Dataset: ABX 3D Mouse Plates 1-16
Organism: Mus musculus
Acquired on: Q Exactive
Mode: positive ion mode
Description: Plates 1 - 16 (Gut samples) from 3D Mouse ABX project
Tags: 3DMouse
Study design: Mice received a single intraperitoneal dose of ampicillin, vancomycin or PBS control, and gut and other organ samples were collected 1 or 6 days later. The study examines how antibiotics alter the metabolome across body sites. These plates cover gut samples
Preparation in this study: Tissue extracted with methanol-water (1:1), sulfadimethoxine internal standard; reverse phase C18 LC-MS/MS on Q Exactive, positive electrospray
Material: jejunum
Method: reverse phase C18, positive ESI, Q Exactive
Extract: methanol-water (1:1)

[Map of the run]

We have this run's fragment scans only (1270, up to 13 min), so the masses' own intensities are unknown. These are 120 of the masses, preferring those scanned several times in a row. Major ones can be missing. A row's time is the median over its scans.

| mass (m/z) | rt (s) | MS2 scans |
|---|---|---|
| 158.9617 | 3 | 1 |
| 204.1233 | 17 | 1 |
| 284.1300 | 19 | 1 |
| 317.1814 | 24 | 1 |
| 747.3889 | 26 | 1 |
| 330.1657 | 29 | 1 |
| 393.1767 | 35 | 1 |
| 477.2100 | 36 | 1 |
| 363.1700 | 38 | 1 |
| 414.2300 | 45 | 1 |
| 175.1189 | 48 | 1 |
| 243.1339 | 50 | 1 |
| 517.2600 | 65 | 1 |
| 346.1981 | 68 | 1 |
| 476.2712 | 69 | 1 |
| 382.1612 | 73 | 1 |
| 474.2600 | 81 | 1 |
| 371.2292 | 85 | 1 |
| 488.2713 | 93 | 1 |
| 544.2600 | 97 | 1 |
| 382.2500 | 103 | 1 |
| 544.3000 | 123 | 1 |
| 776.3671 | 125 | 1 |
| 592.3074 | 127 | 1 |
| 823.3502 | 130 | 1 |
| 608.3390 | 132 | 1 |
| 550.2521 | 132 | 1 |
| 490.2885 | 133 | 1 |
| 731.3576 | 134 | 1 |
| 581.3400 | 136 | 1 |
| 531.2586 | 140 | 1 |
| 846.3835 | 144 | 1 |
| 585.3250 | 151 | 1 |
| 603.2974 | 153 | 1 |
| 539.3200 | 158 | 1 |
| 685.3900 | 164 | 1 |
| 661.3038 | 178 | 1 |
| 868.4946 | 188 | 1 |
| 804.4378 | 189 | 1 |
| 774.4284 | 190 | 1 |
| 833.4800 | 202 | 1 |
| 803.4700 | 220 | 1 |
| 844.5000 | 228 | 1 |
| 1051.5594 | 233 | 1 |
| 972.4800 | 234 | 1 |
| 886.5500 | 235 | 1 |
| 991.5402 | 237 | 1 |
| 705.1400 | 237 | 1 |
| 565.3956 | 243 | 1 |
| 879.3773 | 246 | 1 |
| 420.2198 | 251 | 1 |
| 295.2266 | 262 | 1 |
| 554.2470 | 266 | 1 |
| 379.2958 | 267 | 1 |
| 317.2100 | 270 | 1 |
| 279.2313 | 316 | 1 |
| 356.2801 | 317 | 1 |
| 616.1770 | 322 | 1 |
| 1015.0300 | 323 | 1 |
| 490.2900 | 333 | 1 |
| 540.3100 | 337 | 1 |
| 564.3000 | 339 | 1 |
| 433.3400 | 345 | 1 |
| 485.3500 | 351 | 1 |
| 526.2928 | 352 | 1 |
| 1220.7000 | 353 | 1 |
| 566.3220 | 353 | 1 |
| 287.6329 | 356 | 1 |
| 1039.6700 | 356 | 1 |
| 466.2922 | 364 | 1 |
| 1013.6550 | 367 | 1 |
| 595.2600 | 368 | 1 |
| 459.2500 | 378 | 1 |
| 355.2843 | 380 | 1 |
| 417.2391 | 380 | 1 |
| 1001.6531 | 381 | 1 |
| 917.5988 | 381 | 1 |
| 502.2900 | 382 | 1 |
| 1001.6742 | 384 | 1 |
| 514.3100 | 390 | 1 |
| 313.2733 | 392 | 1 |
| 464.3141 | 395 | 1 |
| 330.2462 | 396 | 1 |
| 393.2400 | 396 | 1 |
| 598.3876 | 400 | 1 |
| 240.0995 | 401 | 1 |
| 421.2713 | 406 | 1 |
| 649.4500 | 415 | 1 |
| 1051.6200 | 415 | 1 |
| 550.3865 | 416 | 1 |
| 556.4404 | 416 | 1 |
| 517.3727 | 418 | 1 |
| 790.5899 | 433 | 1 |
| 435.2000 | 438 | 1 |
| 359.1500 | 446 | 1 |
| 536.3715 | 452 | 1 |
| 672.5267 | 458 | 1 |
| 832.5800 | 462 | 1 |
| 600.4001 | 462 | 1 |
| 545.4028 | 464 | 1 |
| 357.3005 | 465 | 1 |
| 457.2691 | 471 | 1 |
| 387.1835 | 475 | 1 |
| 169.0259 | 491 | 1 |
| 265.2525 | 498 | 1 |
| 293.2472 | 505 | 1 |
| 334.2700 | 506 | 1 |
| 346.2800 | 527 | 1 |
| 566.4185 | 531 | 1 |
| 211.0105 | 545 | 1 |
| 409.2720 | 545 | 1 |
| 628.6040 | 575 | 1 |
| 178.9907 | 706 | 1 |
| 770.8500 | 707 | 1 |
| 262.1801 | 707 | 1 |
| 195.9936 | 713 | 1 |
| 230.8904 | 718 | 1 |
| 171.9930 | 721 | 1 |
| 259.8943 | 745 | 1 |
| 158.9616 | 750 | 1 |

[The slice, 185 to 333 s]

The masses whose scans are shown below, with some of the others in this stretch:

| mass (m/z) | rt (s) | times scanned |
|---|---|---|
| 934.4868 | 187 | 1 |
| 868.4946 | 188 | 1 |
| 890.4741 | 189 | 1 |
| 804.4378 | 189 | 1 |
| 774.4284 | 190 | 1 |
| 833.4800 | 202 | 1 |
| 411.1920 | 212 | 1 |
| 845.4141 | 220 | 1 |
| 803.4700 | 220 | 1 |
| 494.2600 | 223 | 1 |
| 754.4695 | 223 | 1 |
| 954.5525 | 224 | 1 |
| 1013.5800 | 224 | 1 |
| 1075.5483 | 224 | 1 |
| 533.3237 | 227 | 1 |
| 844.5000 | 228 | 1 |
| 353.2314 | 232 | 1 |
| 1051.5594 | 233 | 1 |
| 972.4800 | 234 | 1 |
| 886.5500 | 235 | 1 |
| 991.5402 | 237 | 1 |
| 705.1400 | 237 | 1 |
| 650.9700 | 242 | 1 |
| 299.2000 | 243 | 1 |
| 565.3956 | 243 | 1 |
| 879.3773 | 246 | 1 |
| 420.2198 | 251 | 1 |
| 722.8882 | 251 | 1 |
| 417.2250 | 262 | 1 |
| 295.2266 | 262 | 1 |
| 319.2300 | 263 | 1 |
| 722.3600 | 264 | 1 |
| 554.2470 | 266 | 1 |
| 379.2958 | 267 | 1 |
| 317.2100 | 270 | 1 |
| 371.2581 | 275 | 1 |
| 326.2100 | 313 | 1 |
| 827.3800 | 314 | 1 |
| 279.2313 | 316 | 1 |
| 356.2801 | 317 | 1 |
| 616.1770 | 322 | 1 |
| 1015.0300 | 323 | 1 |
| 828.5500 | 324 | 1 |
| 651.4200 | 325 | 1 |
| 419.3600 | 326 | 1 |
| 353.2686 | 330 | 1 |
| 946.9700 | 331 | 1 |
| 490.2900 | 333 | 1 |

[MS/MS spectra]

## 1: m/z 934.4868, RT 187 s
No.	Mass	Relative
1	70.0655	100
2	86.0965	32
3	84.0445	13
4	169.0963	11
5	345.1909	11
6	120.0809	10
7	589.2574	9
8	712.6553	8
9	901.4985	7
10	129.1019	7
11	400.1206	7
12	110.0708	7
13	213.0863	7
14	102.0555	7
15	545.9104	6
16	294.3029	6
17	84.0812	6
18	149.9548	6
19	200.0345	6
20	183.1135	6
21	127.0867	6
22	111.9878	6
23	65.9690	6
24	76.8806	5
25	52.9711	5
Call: Fragments with one fitting formula: 127.0867 C6H11N2O+, 120.0809 C8H10N+, 110.0708 C5H8N3+, 102.0555 C4H8NO2+, 86.0965 C5H12N+, 84.0812 C5H10N+, 84.0445 C4H6NO+, 70.0655 C4H8N+. Possible markers: 86.0965 (leucine or isoleucine immonium), 70.0655 (proline immonium).

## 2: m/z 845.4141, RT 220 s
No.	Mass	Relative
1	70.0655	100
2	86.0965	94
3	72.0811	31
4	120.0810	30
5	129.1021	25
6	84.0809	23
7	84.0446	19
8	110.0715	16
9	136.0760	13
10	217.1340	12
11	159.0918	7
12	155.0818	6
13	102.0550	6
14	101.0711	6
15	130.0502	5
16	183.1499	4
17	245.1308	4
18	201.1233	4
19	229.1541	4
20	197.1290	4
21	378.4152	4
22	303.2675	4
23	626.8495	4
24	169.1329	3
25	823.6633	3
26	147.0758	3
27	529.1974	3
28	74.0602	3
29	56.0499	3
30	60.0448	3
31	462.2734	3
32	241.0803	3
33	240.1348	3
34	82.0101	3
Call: Best ion formula, uncertain: C41H58N8NaO10+. This ion alone may not settle the call. (p = 0.71).
Peak formulas, by exact mass: 70.0655 = C4H8N+; 72.0811 = C4H10N+; 84.0446 = C4H6NO+; 84.0809 = C5H10N+; 86.0965 = C5H12N+; 101.0711 = C4H9N2O+; 102.0550 = C4H8NO2+; 110.0715 = C5H8N3+; 120.0810 = C8H10N+; 129.1021 = C6H13N2O+; 130.0502 = C5H8NO3+; 136.0760 = C8H10NO+; 155.0818 = C7H11N2O2+; 159.0918 = C10H11N2+; 183.1499 = C10H19N2O+; 217.1340 = C13H17N2O+

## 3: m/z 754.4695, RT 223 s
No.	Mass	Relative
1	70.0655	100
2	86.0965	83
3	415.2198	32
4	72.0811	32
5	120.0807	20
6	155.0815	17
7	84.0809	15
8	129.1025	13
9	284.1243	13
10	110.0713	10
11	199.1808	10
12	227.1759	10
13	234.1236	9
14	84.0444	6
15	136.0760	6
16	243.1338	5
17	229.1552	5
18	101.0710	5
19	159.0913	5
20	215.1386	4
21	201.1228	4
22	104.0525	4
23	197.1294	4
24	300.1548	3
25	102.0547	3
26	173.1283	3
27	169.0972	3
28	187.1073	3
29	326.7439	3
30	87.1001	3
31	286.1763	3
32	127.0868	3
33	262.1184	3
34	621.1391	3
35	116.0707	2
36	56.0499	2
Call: Likely formula C36H63N7O10 ([M+H]+, ion C36H64N7O10+). This scan alone may not settle the call. (p = 0.83).
Peak formulas, by exact mass: 70.0655 = C4H8N+; 72.0811 = C4H10N+; 84.0444 = C4H6NO+; 84.0809 = C5H10N+; 86.0965 = C5H12N+; 101.0710 = C4H9N2O+; 110.0713 = C5H8N3+; 120.0807 = C8H10N+; 129.1025 = C6H13N2O+; 136.0760 = C8H10NO+; 155.0815 = C7H11N2O2+; 159.0913 = C10H11N2+; 199.1808 = C11H23N2O+; 201.1228 = C9H17N2O3+; 215.1386 = C10H19N2O3+; 227.1759 = C12H23N2O2+; 229.1552 = C11H21N2O3+; 234.1236 = C12H16N3O2+; 243.1338 = C11H19N2O4+; 284.1243 = C12H18N3O5+; 415.2198 = C18H31N4O7+

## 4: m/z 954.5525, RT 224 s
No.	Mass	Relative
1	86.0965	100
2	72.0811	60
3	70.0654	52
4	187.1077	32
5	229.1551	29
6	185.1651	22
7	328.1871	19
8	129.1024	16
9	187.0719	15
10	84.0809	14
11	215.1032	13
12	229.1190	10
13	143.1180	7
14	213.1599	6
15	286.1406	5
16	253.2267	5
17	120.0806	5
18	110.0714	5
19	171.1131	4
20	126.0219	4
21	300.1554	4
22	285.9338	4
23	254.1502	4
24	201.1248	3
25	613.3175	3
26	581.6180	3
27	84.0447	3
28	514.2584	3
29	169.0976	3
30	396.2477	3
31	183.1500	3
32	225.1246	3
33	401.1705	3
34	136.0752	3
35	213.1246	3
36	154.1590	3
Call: Best ion formula, uncertain: C44H76N9O14+. This scan alone may not settle the call. (p = 0.72).
Peak formulas, by exact mass: 70.0654 = C4H8N+; 72.0811 = C4H10N+; 84.0809 = C5H10N+; 86.0965 = C5H12N+; 110.0714 = C5H8N3+; 120.0806 = C8H10N+; 129.1024 = C6H13N2O+; 143.1180 = C7H15N2O+; 171.1131 = C8H15N2O2+; 185.1651 = C10H21N2O+; 187.1077 = C8H15N2O3+; 213.1599 = C11H21N2O2+; 229.1551 = C11H21N2O3+

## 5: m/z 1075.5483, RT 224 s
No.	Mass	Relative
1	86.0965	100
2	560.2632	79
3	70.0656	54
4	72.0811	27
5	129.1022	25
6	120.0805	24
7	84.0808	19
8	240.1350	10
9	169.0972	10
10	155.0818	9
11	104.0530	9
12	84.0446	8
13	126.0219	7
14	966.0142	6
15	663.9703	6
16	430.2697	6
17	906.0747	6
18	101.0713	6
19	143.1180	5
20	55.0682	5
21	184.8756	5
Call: Fragments with one fitting formula: 169.0972 C8H13N2O2+, 155.0818 C7H11N2O2+, 143.1180 C7H15N2O+, 129.1022 C6H13N2O+, 120.0805 C8H10N+, 101.0713 C4H9N2O+, 86.0965 C5H12N+, 84.0808 C5H10N+, 84.0446 C4H6NO+, 72.0811 C4H10N+, 70.0656 C4H8N+. Possible markers: 120.0805 (phenylalanine immonium), 86.0965 (leucine or isoleucine immonium), 84.0808 (lysine or pipecolate immonium).

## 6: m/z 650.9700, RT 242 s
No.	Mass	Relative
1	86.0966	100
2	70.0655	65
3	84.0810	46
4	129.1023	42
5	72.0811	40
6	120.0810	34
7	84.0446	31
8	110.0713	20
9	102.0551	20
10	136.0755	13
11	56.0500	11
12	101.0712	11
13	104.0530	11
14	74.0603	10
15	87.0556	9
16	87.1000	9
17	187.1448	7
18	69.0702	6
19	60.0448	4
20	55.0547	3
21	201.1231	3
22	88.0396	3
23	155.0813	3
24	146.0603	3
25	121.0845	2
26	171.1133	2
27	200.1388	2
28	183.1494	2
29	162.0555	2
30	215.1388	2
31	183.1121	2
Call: Fragments with one fitting formula: 129.1023 C6H13N2O+, 120.0810 C8H10N+, 110.0713 C5H8N3+, 102.0551 C4H8NO2+, 101.0712 C4H9N2O+, 87.0556 C3H7N2O+, 86.0966 C5H12N+, 84.0810 C5H10N+, 84.0446 C4H6NO+, 74.0603 C3H8NO+, 72.0811 C4H10N+, 70.0655 C4H8N+, 69.0702 C5H9+, 56.0500 C3H6N+. Possible markers: 120.0810 (phenylalanine immonium), 110.0713 (histidine immonium), 86.0966 (leucine or isoleucine immonium).

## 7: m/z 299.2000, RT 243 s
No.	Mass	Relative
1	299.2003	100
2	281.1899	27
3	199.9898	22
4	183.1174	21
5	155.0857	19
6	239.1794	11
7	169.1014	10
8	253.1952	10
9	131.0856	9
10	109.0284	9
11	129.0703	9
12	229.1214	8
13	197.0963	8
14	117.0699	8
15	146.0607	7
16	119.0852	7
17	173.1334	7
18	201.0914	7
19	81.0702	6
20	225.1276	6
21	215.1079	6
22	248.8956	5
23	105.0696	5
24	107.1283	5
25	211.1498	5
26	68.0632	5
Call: [M+H-H2O]+ of C20H28O3; probably 15-deoxy-PGJ2, CCCCCC=CC=C1C(=O)C=CC1CC=CCCCC(=O)O or a near isomer. (p = 0.83).
Structure candidates for C20H28O3 [M+H-H2O]+, most likely first: 15-deoxy-PGJ2, CCCCCC=CC=C1C(=O)C=CC1CC=CCCCC(=O)O (48%); something else (52%)
Peak formulas, by exact mass: 81.0702 = C6H9+; 105.0696 = C8H9+; 109.0284 = C6H5O2+; 117.0699 = C9H9+; 119.0852 = C9H11+; 129.0703 = C10H9+; 131.0856 = C10H11+; 155.0857 = C12H11+; 169.1014 = C13H13+; 173.1334 = C13H17+; 183.1174 = C14H15+; 197.0963 = C14H13O+; 201.0914 = C13H13O2+; 225.1276 = C16H17O+; 239.1794 = C18H23+; 253.1952 = C19H25+; 281.1899 = C20H25O+; 299.2003 = precursor

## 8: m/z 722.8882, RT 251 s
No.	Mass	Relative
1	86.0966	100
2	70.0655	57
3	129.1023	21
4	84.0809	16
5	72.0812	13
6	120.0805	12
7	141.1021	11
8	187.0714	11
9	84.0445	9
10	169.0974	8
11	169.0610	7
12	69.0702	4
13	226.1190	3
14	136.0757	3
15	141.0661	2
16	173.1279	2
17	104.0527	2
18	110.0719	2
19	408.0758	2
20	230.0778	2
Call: Fragments with one fitting formula: 169.0974 C8H13N2O2+, 169.0610 C7H9N2O3+, 129.1023 C6H13N2O+, 120.0805 C8H10N+, 86.0966 C5H12N+, 84.0809 C5H10N+, 84.0445 C4H6NO+, 72.0812 C4H10N+, 70.0655 C4H8N+. Possible markers: 86.0966 (leucine or isoleucine immonium), 84.0809 (lysine or pipecolate immonium), 70.0655 (proline immonium).

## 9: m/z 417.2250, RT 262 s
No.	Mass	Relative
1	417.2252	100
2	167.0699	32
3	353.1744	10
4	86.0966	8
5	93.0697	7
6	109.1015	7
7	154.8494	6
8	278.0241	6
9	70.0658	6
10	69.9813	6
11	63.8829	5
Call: Fragments with one fitting formula: 109.1015 C8H13+, 93.0697 C7H9+, 86.0966 C5H12N+, 70.0658 C4H8N+. Possible markers: 86.0966 (leucine or isoleucine immonium), 70.0658 (proline immonium).

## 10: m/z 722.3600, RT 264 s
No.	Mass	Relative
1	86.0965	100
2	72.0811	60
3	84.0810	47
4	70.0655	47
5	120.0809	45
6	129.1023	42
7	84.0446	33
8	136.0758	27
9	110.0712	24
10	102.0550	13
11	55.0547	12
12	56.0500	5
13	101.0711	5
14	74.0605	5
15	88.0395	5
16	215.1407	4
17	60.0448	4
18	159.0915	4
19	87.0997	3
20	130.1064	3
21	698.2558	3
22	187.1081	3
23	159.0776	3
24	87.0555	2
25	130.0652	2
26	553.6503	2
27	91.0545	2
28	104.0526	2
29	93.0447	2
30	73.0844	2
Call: Fragments with one fitting formula: 136.0758 C8H10NO+, 129.1023 C6H13N2O+, 120.0809 C8H10N+, 110.0712 C5H8N3+, 102.0550 C4H8NO2+, 86.0965 C5H12N+, 84.0810 C5H10N+, 84.0446 C4H6NO+, 72.0811 C4H10N+, 70.0655 C4H8N+, 56.0500 C3H6N+, 55.0547 C4H7+. Possible markers: 136.0758 (tyrosine immonium), 120.0809 (phenylalanine immonium), 110.0712 (histidine immonium).

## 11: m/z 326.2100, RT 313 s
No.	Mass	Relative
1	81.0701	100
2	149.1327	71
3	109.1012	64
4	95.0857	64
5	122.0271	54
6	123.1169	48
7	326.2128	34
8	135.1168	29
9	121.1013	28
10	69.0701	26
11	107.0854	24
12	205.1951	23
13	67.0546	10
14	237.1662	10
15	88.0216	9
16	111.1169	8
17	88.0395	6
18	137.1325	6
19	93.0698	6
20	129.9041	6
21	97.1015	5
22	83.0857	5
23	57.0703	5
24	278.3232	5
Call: Fragments with one fitting formula: 149.1327 C11H17+, 137.1325 C10H17+, 135.1168 C10H15+, 123.1169 C9H15+, 121.1013 C9H13+, 111.1169 C8H15+, 109.1012 C8H13+, 107.0854 C8H11+, 97.1015 C7H13+, 95.0857 C7H11+, 93.0698 C7H9+, 88.0395 C3H6NO2+, 83.0857 C6H11+, 81.0701 C6H9+, 69.0701 C5H9+, 67.0546 C5H7+, 57.0703 C4H9+. Formula candidates: C21H28NO2+, score 0.17.

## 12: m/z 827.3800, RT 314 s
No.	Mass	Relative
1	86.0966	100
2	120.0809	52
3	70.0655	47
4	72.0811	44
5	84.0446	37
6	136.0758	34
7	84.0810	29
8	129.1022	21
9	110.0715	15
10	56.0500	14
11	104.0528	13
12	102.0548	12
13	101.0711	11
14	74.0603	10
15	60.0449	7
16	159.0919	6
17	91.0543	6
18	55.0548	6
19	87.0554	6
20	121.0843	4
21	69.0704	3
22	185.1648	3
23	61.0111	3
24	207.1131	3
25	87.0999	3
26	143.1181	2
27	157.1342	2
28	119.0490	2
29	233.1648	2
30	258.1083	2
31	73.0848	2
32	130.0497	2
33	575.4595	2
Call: Fragments with one fitting formula: 159.0919 C10H11N2+, 136.0758 C8H10NO+, 129.1022 C6H13N2O+, 120.0809 C8H10N+, 110.0715 C5H8N3+, 102.0548 C4H8NO2+, 101.0711 C4H9N2O+, 91.0543 C7H7+, 87.0554 C3H7N2O+, 86.0966 C5H12N+, 84.0810 C5H10N+, 84.0446 C4H6NO+, 74.0603 C3H8NO+, 72.0811 C4H10N+, 70.0655 C4H8N+, 60.0449 C2H6NO+, 56.0500 C3H6N+, 55.0548 C4H7+. Possible markers: 136.0758 (tyrosine immonium), 120.0809 (phenylalanine immonium), 110.0715 (histidine immonium).

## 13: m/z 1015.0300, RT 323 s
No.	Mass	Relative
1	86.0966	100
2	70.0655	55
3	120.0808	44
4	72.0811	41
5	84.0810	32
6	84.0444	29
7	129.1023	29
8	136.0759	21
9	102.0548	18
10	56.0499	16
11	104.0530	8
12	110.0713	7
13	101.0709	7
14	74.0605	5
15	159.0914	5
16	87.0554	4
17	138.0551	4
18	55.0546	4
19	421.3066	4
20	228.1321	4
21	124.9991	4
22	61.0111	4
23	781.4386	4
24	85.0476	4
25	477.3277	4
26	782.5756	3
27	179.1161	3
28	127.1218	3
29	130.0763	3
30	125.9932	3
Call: Fragments with one fitting formula: 136.0759 C8H10NO+, 129.1023 C6H13N2O+, 120.0808 C8H10N+, 110.0713 C5H8N3+, 102.0548 C4H8NO2+, 101.0709 C4H9N2O+, 86.0966 C5H12N+, 84.0810 C5H10N+, 84.0444 C4H6NO+, 74.0605 C3H8NO+, 72.0811 C4H10N+, 70.0655 C4H8N+, 56.0499 C3H6N+. Possible markers: 136.0759 (tyrosine immonium), 120.0808 (phenylalanine immonium), 86.0966 (leucine or isoleucine immonium).

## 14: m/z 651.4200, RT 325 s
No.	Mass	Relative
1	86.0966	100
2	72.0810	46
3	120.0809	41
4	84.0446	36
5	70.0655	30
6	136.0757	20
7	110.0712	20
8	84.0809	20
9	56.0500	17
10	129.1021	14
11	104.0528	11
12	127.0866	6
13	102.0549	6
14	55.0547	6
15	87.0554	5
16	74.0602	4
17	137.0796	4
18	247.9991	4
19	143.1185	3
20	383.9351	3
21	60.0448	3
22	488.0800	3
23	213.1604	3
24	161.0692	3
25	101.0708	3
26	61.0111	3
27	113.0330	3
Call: Fragments with one fitting formula: 136.0757 C8H10NO+, 127.0866 C6H11N2O+, 120.0809 C8H10N+, 110.0712 C5H8N3+, 102.0549 C4H8NO2+, 86.0966 C5H12N+, 84.0809 C5H10N+, 84.0446 C4H6NO+, 72.0810 C4H10N+, 70.0655 C4H8N+, 56.0500 C3H6N+, 55.0547 C4H7+. Possible markers: 136.0757 (tyrosine immonium), 120.0809 (phenylalanine immonium), 110.0712 (histidine immonium).

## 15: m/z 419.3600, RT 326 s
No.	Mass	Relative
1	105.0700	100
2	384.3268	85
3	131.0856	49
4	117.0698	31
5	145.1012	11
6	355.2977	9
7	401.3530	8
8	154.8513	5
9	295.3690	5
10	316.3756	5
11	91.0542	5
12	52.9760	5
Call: Fragments with one fitting formula: 145.1012 C11H13+, 131.0856 C10H11+, 117.0698 C9H9+, 105.0700 C8H9+.

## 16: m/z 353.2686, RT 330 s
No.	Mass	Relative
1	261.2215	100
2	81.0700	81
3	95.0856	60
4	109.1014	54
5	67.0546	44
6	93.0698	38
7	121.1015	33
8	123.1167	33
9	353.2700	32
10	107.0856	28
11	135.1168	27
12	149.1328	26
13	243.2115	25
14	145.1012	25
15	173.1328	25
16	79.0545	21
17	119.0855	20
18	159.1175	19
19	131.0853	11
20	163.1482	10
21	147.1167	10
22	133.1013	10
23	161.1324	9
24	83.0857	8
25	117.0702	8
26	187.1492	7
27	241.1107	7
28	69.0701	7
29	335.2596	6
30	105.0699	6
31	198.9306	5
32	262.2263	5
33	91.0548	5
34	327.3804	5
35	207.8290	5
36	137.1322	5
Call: Tentatively the lipid MG 18:3 (C21H36O4, [M+H]+). (p = 0.57).
Peak formulas, by exact mass: 67.0546 = C5H7+; 69.0701 = C5H9+; 79.0545 = C6H7+; 81.0700 = C6H9+; 83.0857 = C6H11+; 91.0548 = C7H7+; 93.0698 = C7H9+; 95.0856 = C7H11+; 105.0699 = C8H9+; 107.0856 = C8H11+; 109.1014 = C8H13+; 117.0702 = C9H9+; 119.0855 = C9H11+; 121.1015 = C9H13+; 123.1167 = C9H15+; 131.0853 = C10H11+; 133.1013 = C10H13+; 135.1168 = C10H15+; 137.1322 = C10H17+; 145.1012 = C11H13+; 147.1167 = C11H15+; 149.1328 = C11H17+; 159.1175 = C12H15+; 161.1324 = C12H17+; 163.1482 = C12H19+; 173.1328 = C13H17+; 187.1492 = C14H19+; 243.2115 = C18H27+; 261.2215 = C18H29O+; 335.2596 = C21H35O3+; 353.2700 = precursor

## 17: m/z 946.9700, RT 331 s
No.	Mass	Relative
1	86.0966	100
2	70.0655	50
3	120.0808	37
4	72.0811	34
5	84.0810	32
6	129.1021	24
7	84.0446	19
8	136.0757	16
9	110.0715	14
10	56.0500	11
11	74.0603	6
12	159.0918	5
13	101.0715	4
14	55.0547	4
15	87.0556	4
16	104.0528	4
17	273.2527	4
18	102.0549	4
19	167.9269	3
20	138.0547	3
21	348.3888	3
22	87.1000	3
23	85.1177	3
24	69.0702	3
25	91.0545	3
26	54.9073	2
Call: Fragments with one fitting formula: 136.0757 C8H10NO+, 120.0808 C8H10N+, 110.0715 C5H8N3+, 86.0966 C5H12N+, 84.0810 C5H10N+, 84.0446 C4H6NO+, 74.0603 C3H8NO+, 72.0811 C4H10N+, 70.0655 C4H8N+, 56.0500 C3H6N+. Possible markers: 136.0757 (tyrosine immonium), 120.0808 (phenylalanine immonium), 86.0966 (leucine or isoleucine immonium).

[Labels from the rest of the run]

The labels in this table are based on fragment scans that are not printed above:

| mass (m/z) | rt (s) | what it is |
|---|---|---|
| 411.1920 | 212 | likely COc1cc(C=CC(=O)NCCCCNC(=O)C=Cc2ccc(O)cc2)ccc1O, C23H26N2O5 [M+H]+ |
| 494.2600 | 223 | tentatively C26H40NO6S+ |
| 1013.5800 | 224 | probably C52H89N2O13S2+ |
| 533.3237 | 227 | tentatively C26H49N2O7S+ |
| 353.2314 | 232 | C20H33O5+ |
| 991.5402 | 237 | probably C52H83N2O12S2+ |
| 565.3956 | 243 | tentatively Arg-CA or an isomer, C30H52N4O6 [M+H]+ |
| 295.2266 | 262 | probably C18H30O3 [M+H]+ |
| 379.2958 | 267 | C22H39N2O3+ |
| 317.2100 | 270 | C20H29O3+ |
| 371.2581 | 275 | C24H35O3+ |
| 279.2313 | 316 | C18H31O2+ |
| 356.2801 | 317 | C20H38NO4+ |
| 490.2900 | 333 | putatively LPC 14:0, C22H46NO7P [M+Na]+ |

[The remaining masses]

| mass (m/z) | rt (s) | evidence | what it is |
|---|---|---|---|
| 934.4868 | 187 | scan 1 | not assigned |
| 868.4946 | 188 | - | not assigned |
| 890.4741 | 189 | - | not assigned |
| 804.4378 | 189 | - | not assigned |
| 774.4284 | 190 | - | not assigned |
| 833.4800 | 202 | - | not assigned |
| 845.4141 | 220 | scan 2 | tentatively C41H58N8NaO10+ |
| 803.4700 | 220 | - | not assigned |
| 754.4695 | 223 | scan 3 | probably C36H63N7O10 [M+H]+ |
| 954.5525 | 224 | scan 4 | tentatively C44H76N9O14+ |
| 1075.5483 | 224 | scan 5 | not assigned |
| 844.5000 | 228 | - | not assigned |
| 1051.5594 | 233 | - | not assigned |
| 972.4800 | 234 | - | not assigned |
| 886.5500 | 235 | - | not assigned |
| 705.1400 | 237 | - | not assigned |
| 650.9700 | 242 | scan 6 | not assigned |
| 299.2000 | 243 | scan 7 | likely 15-deoxy-PGJ2 or an isomer, C20H28O3 [M+H-H2O]+ |
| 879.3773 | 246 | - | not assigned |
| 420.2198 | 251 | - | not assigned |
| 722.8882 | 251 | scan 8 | not assigned |
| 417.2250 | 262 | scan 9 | not assigned |
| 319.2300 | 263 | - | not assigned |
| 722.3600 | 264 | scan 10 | not assigned |
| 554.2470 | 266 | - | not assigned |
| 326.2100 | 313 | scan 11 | not assigned |
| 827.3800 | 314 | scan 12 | not assigned |
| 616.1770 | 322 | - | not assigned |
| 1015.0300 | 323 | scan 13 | not assigned |
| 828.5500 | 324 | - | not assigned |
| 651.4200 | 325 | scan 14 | not assigned |
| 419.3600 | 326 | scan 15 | not assigned |
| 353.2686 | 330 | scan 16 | tentatively MG 18:3, C21H36O4 [M+H]+ |
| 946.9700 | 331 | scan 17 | not assigned |